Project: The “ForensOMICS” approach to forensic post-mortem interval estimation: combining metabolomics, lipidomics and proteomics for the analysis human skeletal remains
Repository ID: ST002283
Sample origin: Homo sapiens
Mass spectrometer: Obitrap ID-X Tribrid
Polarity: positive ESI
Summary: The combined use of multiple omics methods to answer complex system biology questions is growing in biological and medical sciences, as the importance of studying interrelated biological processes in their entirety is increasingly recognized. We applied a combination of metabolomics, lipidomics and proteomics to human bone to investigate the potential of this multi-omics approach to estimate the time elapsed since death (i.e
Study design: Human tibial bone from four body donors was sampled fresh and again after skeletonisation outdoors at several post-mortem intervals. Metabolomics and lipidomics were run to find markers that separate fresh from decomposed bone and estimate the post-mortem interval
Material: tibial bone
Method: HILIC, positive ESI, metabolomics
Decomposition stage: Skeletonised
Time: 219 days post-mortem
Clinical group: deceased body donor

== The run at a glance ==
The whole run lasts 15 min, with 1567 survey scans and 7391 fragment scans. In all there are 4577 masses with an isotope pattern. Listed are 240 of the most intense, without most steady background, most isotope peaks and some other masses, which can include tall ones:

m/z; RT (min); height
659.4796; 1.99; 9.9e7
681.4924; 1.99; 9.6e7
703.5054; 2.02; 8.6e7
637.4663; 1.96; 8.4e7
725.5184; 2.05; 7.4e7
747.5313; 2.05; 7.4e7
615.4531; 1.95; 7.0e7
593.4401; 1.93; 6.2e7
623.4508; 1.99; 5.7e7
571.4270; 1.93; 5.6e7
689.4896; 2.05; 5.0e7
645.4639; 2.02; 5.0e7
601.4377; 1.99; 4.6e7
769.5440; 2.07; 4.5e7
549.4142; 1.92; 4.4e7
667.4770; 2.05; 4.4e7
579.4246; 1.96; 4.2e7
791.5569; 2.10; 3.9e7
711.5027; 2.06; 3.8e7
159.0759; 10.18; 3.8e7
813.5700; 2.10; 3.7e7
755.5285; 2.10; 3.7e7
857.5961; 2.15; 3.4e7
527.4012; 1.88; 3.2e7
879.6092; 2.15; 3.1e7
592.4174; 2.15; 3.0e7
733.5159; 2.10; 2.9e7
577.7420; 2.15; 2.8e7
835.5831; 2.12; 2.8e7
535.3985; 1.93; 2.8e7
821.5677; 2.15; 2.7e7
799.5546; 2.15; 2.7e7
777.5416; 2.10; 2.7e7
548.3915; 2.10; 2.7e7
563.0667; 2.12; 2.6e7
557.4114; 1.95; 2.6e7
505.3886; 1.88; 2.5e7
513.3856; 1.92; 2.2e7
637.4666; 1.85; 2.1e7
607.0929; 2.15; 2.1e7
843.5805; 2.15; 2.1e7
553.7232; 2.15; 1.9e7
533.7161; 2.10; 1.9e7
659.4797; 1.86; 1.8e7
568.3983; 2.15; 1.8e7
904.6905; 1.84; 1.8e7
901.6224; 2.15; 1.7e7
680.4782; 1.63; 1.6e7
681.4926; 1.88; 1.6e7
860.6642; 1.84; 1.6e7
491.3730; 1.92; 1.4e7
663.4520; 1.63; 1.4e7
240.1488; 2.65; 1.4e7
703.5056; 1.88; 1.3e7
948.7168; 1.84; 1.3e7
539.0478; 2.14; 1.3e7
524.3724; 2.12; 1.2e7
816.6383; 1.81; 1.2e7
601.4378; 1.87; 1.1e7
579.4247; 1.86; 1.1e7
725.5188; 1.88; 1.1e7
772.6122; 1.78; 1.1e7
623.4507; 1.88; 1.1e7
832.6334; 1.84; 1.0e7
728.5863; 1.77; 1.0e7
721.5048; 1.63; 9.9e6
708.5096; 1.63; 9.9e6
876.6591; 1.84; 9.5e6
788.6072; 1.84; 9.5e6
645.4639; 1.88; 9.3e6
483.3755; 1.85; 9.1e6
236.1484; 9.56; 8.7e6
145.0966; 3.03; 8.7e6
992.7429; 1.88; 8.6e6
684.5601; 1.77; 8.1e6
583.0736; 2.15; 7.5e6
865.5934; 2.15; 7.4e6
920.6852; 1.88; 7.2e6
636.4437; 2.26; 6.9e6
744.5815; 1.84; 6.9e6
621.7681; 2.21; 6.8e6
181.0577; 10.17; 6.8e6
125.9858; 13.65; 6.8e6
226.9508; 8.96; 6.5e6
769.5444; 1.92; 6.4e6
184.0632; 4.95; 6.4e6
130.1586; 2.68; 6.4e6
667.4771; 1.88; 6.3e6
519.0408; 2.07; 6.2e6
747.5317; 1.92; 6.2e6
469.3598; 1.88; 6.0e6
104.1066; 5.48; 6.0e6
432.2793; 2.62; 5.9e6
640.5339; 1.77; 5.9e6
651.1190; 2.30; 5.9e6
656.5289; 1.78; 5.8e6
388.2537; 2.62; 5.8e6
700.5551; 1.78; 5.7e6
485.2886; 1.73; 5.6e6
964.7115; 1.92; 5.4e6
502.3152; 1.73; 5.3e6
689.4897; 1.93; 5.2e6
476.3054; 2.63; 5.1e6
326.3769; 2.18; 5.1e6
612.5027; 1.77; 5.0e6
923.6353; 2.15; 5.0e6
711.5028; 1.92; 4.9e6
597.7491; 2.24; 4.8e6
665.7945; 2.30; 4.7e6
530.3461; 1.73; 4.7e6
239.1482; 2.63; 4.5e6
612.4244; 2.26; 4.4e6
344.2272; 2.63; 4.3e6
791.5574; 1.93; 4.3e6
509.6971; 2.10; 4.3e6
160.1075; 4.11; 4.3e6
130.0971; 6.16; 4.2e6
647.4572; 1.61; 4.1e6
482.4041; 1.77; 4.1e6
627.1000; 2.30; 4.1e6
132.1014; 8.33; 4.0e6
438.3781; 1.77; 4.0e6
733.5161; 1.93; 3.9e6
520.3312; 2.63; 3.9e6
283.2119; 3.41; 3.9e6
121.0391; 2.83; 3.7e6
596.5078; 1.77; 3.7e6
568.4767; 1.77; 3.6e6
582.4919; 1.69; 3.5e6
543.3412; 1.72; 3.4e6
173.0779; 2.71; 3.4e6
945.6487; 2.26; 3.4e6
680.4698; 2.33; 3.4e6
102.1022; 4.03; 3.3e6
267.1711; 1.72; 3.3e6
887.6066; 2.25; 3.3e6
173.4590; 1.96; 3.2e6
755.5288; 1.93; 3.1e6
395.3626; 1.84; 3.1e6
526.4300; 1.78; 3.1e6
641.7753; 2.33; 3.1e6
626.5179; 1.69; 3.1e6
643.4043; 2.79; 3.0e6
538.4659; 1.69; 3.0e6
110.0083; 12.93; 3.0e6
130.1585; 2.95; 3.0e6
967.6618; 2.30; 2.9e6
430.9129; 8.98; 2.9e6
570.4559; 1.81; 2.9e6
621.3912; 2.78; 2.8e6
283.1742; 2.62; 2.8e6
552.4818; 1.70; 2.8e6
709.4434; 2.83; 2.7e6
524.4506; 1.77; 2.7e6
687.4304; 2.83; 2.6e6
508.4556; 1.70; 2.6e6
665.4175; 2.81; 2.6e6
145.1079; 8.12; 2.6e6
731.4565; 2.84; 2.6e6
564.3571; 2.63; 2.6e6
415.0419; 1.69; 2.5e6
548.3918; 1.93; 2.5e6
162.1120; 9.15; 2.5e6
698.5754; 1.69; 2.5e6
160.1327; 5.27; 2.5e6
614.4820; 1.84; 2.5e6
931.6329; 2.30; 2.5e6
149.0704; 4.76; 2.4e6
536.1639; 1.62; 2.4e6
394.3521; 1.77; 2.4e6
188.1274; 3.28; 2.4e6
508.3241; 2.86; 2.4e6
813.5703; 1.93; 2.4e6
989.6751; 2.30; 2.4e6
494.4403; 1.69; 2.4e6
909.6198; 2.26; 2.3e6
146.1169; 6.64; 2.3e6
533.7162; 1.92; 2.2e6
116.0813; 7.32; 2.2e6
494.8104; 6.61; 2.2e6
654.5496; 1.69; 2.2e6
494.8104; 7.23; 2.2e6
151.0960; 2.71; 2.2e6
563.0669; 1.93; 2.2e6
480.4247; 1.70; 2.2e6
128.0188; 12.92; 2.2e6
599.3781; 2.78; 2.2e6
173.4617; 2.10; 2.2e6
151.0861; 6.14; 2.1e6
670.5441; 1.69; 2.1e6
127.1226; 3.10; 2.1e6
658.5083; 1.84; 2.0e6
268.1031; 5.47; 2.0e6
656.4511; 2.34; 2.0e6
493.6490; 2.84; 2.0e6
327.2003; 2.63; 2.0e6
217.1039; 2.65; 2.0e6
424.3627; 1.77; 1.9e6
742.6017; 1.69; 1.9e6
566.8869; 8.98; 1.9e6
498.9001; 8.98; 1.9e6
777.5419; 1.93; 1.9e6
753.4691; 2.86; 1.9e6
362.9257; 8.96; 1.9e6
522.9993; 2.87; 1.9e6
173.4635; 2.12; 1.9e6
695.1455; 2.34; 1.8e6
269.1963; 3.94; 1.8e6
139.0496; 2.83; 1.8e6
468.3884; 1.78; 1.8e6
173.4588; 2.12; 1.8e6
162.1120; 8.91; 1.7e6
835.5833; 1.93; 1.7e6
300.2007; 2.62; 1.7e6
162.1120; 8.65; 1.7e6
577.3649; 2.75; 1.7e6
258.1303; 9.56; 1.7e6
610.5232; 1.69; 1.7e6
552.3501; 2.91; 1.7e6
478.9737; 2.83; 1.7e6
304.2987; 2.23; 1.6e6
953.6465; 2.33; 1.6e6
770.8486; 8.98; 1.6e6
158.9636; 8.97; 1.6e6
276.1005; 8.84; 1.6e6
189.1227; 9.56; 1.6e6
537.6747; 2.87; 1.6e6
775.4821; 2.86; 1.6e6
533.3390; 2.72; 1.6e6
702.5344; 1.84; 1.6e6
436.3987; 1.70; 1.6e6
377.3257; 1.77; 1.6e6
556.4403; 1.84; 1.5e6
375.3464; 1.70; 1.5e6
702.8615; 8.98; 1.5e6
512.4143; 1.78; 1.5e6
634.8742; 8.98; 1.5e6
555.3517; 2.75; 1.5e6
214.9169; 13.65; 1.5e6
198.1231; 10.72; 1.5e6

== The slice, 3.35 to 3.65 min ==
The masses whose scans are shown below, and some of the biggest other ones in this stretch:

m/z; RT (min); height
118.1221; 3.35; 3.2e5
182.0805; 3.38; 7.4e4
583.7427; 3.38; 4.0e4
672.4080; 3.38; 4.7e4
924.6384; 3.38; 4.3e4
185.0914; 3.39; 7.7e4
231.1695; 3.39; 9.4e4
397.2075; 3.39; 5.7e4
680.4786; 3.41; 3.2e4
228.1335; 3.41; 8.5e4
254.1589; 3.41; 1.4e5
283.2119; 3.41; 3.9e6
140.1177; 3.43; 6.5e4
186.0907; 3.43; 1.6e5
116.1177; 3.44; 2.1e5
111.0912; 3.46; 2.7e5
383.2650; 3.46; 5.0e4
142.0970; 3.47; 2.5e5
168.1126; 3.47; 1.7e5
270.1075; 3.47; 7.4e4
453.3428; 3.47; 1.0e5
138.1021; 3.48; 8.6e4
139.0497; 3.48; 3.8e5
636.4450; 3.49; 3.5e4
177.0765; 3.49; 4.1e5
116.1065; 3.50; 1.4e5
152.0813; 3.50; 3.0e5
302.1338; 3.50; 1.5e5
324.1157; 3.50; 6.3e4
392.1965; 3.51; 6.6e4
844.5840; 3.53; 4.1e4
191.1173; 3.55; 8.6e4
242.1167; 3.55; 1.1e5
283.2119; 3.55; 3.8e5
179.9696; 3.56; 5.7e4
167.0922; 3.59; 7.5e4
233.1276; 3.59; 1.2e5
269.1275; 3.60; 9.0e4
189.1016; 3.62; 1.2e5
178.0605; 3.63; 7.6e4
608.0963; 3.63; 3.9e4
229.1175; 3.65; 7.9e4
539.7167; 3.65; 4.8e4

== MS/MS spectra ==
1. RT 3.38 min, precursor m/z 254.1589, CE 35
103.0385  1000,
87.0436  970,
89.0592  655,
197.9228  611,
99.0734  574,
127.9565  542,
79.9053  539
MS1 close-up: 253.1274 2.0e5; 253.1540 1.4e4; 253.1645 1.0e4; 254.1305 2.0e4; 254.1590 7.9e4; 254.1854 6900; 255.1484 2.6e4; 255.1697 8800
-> Best ion formula, uncertain: C10H24NO6+.
Peak assignments:
  87.0436 C4H7O2+
  89.0592 C4H9O2+
  103.0385 C4H7O3+

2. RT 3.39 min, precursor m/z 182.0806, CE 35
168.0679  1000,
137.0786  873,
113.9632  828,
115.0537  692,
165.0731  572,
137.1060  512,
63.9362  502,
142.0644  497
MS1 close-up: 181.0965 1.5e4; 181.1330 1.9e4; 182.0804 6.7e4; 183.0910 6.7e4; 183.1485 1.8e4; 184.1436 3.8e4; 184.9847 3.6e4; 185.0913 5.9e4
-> Composition C9H12NO3+; not identified further. A better scan would help confirm this. Much of the strong signal is not assigned to this ion.

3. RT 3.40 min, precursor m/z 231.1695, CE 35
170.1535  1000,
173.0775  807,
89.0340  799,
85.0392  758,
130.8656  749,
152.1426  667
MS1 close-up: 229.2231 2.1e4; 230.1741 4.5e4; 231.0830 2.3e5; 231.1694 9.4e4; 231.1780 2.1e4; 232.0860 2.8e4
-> Best ion formula, uncertain: C11H23N2O3+. A better scan would help confirm this. The spectrum may be mixed.
Peak assignments:
  85.0392 C3H5N2O+
  89.0340 C2H5N2O2+
  152.1426 C10H18N+ (loss of CH5NO3)
  170.1535 C10H20NO+ (loss of CH3NO2)

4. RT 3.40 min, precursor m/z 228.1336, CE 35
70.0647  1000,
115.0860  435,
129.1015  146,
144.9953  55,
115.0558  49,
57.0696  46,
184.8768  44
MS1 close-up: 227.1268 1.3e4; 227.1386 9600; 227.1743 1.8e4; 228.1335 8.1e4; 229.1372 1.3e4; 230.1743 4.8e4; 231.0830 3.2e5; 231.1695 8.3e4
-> Ion C10H18N3O3+, likely [M+H]+ of C10H17N3O3; structure open. Class: Carboxylic acids and derivatives.
Peak assignments:
  57.0696 C4H9+
  70.0647 C4H8N+
  115.0860 C5H11N2O+
  129.1015 C6H13N2O+ (loss of C4H5NO2)
Ranked candidates for C10H17N3O3 [M+H]+:
  1-[(2S)-2-acetamidopropanoyl]pyrrolidine-2-carboxamide, CC(=O)NC(C)C(=O)N1CCCC1C(N)=O (in silico), p=10%
  something else, p=90%

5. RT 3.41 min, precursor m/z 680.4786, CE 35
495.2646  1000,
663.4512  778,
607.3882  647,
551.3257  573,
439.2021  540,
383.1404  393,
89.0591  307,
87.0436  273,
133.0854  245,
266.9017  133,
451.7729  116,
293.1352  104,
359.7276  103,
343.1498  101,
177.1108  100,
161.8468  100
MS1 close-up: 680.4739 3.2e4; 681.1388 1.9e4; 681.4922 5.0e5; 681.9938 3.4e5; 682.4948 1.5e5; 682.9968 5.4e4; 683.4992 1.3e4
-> Tentatively Tris(2,4-di-tert-butylphenyl)phosphate, CC(C)(C)c1ccc(OP(=O)(Oc2ccc(C(C)(C)C)cc2C(C)(C)C)Oc2ccc(C(C)(C)C)cc2C(C)(C)C)c(C(C)(C)C)c1 (C42H63O4P, [M+NH4]+). Class: Organic phosphoric acids and derivatives.
Peak assignments:
  439.2021 C26H32O4P+
  495.2646 C30H40O4P+
  551.3257 C34H48O4P+
  607.3882 C38H56O4P+ (loss of C4H11N)
  663.4512 C42H64O4P+ (loss of NH3)
Ranked candidates for C42H63O4P [M+NH4]+:
  Tris(2,4-di-tert-butylphenyl)phosphate, CC(C)(C)c1ccc(OP(=O)(Oc2ccc(C(C)(C)C)cc2C(C)(C)C)Oc2ccc(C(C)(C)C)cc2C(C)(C)C)c(C(C)(C)C)c1, p=69%
  tris(3,5-ditert-butylphenyl) phosphate, CC(C)(C)c1cc(OP(=O)(Oc2cc(C(C)(C)C)cc(C(C)(C)C)c2)Oc2cc(C(C)(C)C)cc(C(C)(C)C)c2)cc(C(C)(C)C)c1, p=4%
  something else, p=27%

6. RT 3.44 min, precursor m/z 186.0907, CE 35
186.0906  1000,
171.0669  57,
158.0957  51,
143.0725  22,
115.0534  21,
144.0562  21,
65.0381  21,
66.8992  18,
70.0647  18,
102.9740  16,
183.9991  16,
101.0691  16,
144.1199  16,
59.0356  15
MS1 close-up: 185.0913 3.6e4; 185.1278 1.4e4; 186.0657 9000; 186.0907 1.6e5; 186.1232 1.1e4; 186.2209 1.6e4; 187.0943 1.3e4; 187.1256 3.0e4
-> Best ion formula, uncertain: C12H12NO+.
Peak assignments:
  65.0381 C5H5+
  70.0647 C4H8N+
  115.0534 C9H7+ (loss of C3H5NO)
  143.0725 C10H9N+•
  144.0562 C10H8O+•
  158.0957 C11H12N+ (loss of CO)
  171.0669 C11H9NO+•
  186.0906 C12H12NO+ (precursor)

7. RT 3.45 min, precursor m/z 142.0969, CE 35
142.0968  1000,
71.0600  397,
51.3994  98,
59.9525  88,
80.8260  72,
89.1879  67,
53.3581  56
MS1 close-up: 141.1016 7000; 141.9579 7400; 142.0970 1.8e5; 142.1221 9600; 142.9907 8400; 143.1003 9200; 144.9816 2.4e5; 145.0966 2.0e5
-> Composition C6H12N3O+; not identified further. A better scan would help confirm this.
Peak assignments:
  71.0600 C3H7N2+ (loss of C3H5NO)
  142.0968 C6H12N3O+ (precursor)

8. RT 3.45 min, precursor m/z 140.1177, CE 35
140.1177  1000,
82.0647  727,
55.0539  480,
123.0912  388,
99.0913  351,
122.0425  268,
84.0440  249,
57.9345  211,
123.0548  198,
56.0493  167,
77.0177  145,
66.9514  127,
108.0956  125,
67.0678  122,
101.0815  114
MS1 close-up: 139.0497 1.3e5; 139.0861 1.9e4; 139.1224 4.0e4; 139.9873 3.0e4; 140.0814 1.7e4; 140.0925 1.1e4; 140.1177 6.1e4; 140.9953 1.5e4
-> Composition C7H14N3+; not identified further.
Peak assignments:
  55.0539 C4H7+ (loss of C3H7N3)
  56.0493 C3H6N+ (loss of C4H8N2)
  82.0647 C5H8N+ (loss of C2H6N2)
  99.0913 C5H11N2+ (loss of C2H3N)
  123.0912 C7H11N2+ (loss of NH3)
  140.1177 C7H14N3+ (precursor)

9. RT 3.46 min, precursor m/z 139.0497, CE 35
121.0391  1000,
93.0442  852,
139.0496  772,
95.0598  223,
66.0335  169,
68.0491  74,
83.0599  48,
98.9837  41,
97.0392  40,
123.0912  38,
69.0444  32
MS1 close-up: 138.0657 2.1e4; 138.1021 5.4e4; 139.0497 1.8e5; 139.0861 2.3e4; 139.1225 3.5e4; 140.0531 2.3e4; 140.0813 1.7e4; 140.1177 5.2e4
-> Level 2: Urocanic acid | C6H6N2O2 | [M+H]+ | O=C(O)C=Cc1cnc[nH]1 A positional isomer or stereoisomer could give the same spectrum.
Peak assignments:
  66.0335 C4H4N+ (loss of C2H3NO2)
  68.0491 C4H6N+ (loss of C2HNO2)
  69.0444 C3H5N2+ (loss of C3H2O2)
  93.0442 C5H5N2+ (loss of CH2O2)
  95.0598 C5H7N2+ (loss of CO2)
  97.0392 C4H5N2O+ (loss of C2H2O)
  121.0391 C6H5N2O+ (loss of H2O)
  139.0496 C6H7N2O2+ (precursor)

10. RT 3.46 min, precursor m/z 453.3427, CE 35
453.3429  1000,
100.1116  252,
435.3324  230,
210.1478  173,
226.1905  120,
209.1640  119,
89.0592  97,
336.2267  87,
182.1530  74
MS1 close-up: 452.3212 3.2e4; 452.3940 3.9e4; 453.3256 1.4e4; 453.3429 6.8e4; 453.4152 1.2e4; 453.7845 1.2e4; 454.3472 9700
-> Composition C24H45N4O4+; not identified further.
Peak assignments:
  100.1116 C6H14N+
  182.1530 C11H20NO+
  209.1640 C12H21N2O+
  210.1478 C12H20NO2+
  226.1905 C12H24N3O+
  336.2267 C18H30N3O3+
  453.3429 C24H45N4O4+ (precursor)

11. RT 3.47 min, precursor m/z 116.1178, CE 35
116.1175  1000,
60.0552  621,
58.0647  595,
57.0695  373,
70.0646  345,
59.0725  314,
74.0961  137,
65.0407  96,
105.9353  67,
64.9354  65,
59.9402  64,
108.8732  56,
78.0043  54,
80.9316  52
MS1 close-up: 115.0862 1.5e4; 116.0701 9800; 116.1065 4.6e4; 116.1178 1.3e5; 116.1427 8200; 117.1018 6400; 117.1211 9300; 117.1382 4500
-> Ion C5H14N3+, likely [M+H]+ of C5H13N3; structure open. Class: Organonitrogen compounds.
Peak assignments:
  57.0695 C4H9+ (loss of CH5N3)
  58.0647 C3H8N+ (loss of C2H6N2)
  70.0646 C4H8N+ (loss of CH6N2)
  74.0961 C4H12N+ (loss of CH2N2)
  116.1175 C5H14N3+ (precursor)
Ranked candidates for C5H13N3 [M+H]+:
  2-butylguanidine, CCCCN=C(N)N, p=21%
  something else, p=79%

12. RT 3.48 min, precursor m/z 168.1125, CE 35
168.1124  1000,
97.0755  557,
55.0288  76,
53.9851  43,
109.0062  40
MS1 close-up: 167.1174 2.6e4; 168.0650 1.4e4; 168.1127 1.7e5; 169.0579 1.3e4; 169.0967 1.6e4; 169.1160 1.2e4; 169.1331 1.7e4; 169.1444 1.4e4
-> Ion C8H14N3O+, likely [M+H]+ of C8H13N3O; structure open.
Peak assignments:
  55.0288 C2H3N2+
  97.0755 C5H9N2+ (loss of C3H5NO)
  168.1124 C8H14N3O+ (precursor)

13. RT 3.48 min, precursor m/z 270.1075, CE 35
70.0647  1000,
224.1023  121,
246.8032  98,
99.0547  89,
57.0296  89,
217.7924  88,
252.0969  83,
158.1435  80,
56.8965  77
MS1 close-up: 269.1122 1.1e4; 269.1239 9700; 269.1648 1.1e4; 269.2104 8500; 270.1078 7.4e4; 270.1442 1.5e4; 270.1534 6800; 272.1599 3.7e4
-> Ion C11H16N3O5+, likely [M+H]+ of C11H15N3O5; structure open. Class: Carboxylic acids and derivatives.
Peak assignments:
  70.0647 C4H8N+
  99.0547 C4H7N2O+
  224.1023 C10H14N3O3+ (loss of CH2O2)
  252.0969 C11H14N3O4+ (loss of H2O)
Ranked candidates for C11H15N3O5 [M+H]+:
  CN1CC(=O)N(CC(=O)N2CCCC2C(=O)O)C1=O, p=13%
  something else, p=87%

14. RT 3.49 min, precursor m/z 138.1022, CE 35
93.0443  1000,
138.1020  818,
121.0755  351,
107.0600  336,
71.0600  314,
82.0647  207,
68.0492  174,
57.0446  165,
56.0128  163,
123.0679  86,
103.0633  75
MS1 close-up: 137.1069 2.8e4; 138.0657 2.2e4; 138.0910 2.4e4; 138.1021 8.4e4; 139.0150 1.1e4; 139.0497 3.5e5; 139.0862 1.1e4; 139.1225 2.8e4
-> Ion C7H12N3+, likely [M+H]+ of C7H11N3; structure open.
Peak assignments:
  57.0446 C2H5N2+ (loss of C5H7N)
  68.0492 C4H6N+ (loss of C3H6N2)
  71.0600 C3H7N2+ (loss of C4H5N)
  82.0647 C5H8N+ (loss of C2H4N2)
  93.0443 C5H5N2+ (loss of C2H7N)
  107.0600 C6H7N2+ (loss of CH5N)
  121.0755 C7H9N2+ (loss of NH3)
  138.1020 C7H12N3+ (precursor)
Ranked candidates for C7H11N3 [M+H]+:
  N,N-dimethyl-1H-pyrrole-2-carboximidamide, CN(C)C(=N)c1ccc[nH]1, p=36%
  something else, p=64%

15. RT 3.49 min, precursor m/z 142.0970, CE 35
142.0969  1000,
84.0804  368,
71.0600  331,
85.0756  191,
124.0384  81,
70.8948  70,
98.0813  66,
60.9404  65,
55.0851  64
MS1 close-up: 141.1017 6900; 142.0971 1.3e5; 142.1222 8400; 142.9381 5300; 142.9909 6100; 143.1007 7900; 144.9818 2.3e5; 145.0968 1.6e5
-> Composition C6H12N3O+; not identified further.
Peak assignments:
  71.0600 C3H7N2+ (loss of C3H5NO)
  84.0804 C5H10N+ (loss of CH2N2O)
  85.0756 C4H9N2+ (loss of C2H3NO)
  142.0969 C6H12N3O+ (precursor)

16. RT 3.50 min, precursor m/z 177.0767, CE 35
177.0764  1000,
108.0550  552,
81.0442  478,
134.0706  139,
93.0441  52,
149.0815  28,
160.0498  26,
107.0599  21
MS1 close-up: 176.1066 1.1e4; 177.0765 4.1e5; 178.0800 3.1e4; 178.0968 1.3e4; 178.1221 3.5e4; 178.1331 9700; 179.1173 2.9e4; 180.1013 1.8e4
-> Composition C8H9N4O+; not identified further.
Peak assignments:
  81.0442 C4H5N2+ (loss of C4H4N2O)
  93.0441 C5H5N2+ (loss of C3H4N2O)
  108.0550 C5H6N3+ (loss of C3H3NO)
  134.0706 C7H8N3+ (loss of HNCO)
  149.0815 C7H9N4+ (loss of CO)
  160.0498 C8H6N3O+ (loss of NH3)
  177.0764 C8H9N4O+ (precursor)

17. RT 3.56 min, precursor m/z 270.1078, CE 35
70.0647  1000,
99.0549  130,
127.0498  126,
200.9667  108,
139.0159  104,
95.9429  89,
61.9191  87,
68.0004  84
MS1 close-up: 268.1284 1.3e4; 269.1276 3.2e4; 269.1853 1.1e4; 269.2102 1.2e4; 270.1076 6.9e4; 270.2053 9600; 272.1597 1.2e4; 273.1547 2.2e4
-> Ion C11H16N3O5+, likely [M+H]+ of C11H15N3O5; structure open. Class: Carboxylic acids and derivatives.
Peak assignments:
  70.0647 C4H8N+
  99.0549 C4H7N2O+
  127.0498 C5H7N2O2+
Ranked candidates for C11H15N3O5 [M+H]+:
  CN1CC(=O)N(CC(=O)N2CCCC2C(=O)O)C1=O, p=23%
  something else, p=77%

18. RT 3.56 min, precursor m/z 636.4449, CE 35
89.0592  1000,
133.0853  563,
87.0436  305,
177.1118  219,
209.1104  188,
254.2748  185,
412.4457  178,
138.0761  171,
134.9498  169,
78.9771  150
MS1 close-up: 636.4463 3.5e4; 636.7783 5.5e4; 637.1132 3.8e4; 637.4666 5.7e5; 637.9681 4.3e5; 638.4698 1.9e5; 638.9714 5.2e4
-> Formula: undetermined. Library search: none. The spectrum may be mixed.

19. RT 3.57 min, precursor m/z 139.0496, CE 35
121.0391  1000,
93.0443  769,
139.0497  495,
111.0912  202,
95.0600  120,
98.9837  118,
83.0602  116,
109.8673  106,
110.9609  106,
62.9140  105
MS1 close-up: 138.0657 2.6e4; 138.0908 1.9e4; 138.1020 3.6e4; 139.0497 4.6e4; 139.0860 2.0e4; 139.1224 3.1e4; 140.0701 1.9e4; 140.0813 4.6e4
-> Tentatively Urocanic acid, O=C(O)C=Cc1cnc[nH]1 (C6H6N2O2, [M+H]+). The spectrum may be mixed.
Peak assignments:
  83.0602 C4H7N2+ (loss of C2O2)
  93.0443 C5H5N2+ (loss of CH2O2)
  95.0600 C5H7N2+ (loss of CO2)
  121.0391 C6H5N2O+ (loss of H2O)
  139.0497 C6H7N2O2+ (precursor)
Ranked candidates for C6H6N2O2 [M+H]+:
  Urocanic acid, O=C(O)C=Cc1cnc[nH]1, p=54%
  1H-1,4-diazepine-2-carboxylic acid, O=C(O)C1=CN=CC=CN1, p=8%
  something else, p=38%

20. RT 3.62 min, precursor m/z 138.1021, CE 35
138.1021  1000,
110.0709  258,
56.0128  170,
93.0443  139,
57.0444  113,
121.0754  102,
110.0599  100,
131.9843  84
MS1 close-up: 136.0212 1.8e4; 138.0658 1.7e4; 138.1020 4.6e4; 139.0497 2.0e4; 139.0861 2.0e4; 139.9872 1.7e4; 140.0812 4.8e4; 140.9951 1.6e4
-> Ion C7H12N3+, likely [M+H]+ of C7H11N3; structure open.
Peak assignments:
  57.0444 C2H5N2+ (loss of C5H7N)
  93.0443 C5H5N2+ (loss of C2H7N)
  110.0709 C5H8N3+ (loss of C2H4)
  121.0754 C7H9N2+ (loss of NH3)
  138.1021 C7H12N3+ (precursor)

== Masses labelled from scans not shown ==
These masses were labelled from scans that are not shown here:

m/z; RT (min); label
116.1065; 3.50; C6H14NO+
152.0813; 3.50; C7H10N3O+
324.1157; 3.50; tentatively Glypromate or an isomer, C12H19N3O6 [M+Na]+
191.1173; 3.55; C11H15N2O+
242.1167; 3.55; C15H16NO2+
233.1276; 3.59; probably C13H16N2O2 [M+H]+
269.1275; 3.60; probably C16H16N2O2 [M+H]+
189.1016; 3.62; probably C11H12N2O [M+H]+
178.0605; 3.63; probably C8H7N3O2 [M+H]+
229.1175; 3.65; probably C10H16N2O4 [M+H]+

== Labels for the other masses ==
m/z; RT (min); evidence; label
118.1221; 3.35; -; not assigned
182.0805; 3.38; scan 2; probably C9H12NO3+ (the spectrum may be mixed)
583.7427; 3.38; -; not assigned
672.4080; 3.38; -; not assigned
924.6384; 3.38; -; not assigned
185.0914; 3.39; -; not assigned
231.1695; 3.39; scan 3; tentatively C11H23N2O3+ (the spectrum may be mixed)
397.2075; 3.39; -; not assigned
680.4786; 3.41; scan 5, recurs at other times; tentatively Tris(2,4-di-tert-butylphenyl)phosphate, C42H63O4P [M+NH4]+, usually a lab contaminant (perhaps background, or a peak's tail)
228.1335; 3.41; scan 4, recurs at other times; probably C10H17N3O3 [M+H]+ (perhaps background, or a peak's tail)
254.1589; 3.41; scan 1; tentatively C10H24NO6+
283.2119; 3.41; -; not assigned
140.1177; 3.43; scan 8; C7H14N3+
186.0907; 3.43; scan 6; tentatively C12H12NO+
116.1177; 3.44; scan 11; probably C5H13N3 [M+H]+
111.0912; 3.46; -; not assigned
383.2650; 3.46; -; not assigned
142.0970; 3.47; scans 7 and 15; probably C6H12N3O+
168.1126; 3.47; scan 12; probably C8H13N3O [M+H]+
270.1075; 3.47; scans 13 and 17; probably C11H15N3O5 [M+H]+
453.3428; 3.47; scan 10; C24H45N4O4+
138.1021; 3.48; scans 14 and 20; probably C7H11N3 [M+H]+
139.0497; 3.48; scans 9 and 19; putatively Urocanic acid, C6H6N2O2 [M+H]+
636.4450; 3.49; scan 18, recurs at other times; not assigned (perhaps background, or a peak's tail)
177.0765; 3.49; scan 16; C8H9N4O+
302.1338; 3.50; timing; probably [M+H]+ of the molecule that gives 324.1157 (tentatively Glypromate or an isomer)
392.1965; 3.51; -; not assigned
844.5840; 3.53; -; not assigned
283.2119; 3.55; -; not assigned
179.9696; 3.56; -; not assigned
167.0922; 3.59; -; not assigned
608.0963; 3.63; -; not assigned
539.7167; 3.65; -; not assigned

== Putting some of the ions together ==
- At 3.50 min, 2 masses probably come from one molecule, tentatively Glypromate or an isomer (C12H19N3O6): 324.1157 [M+Na]+ and 302.1338 [M+H]+.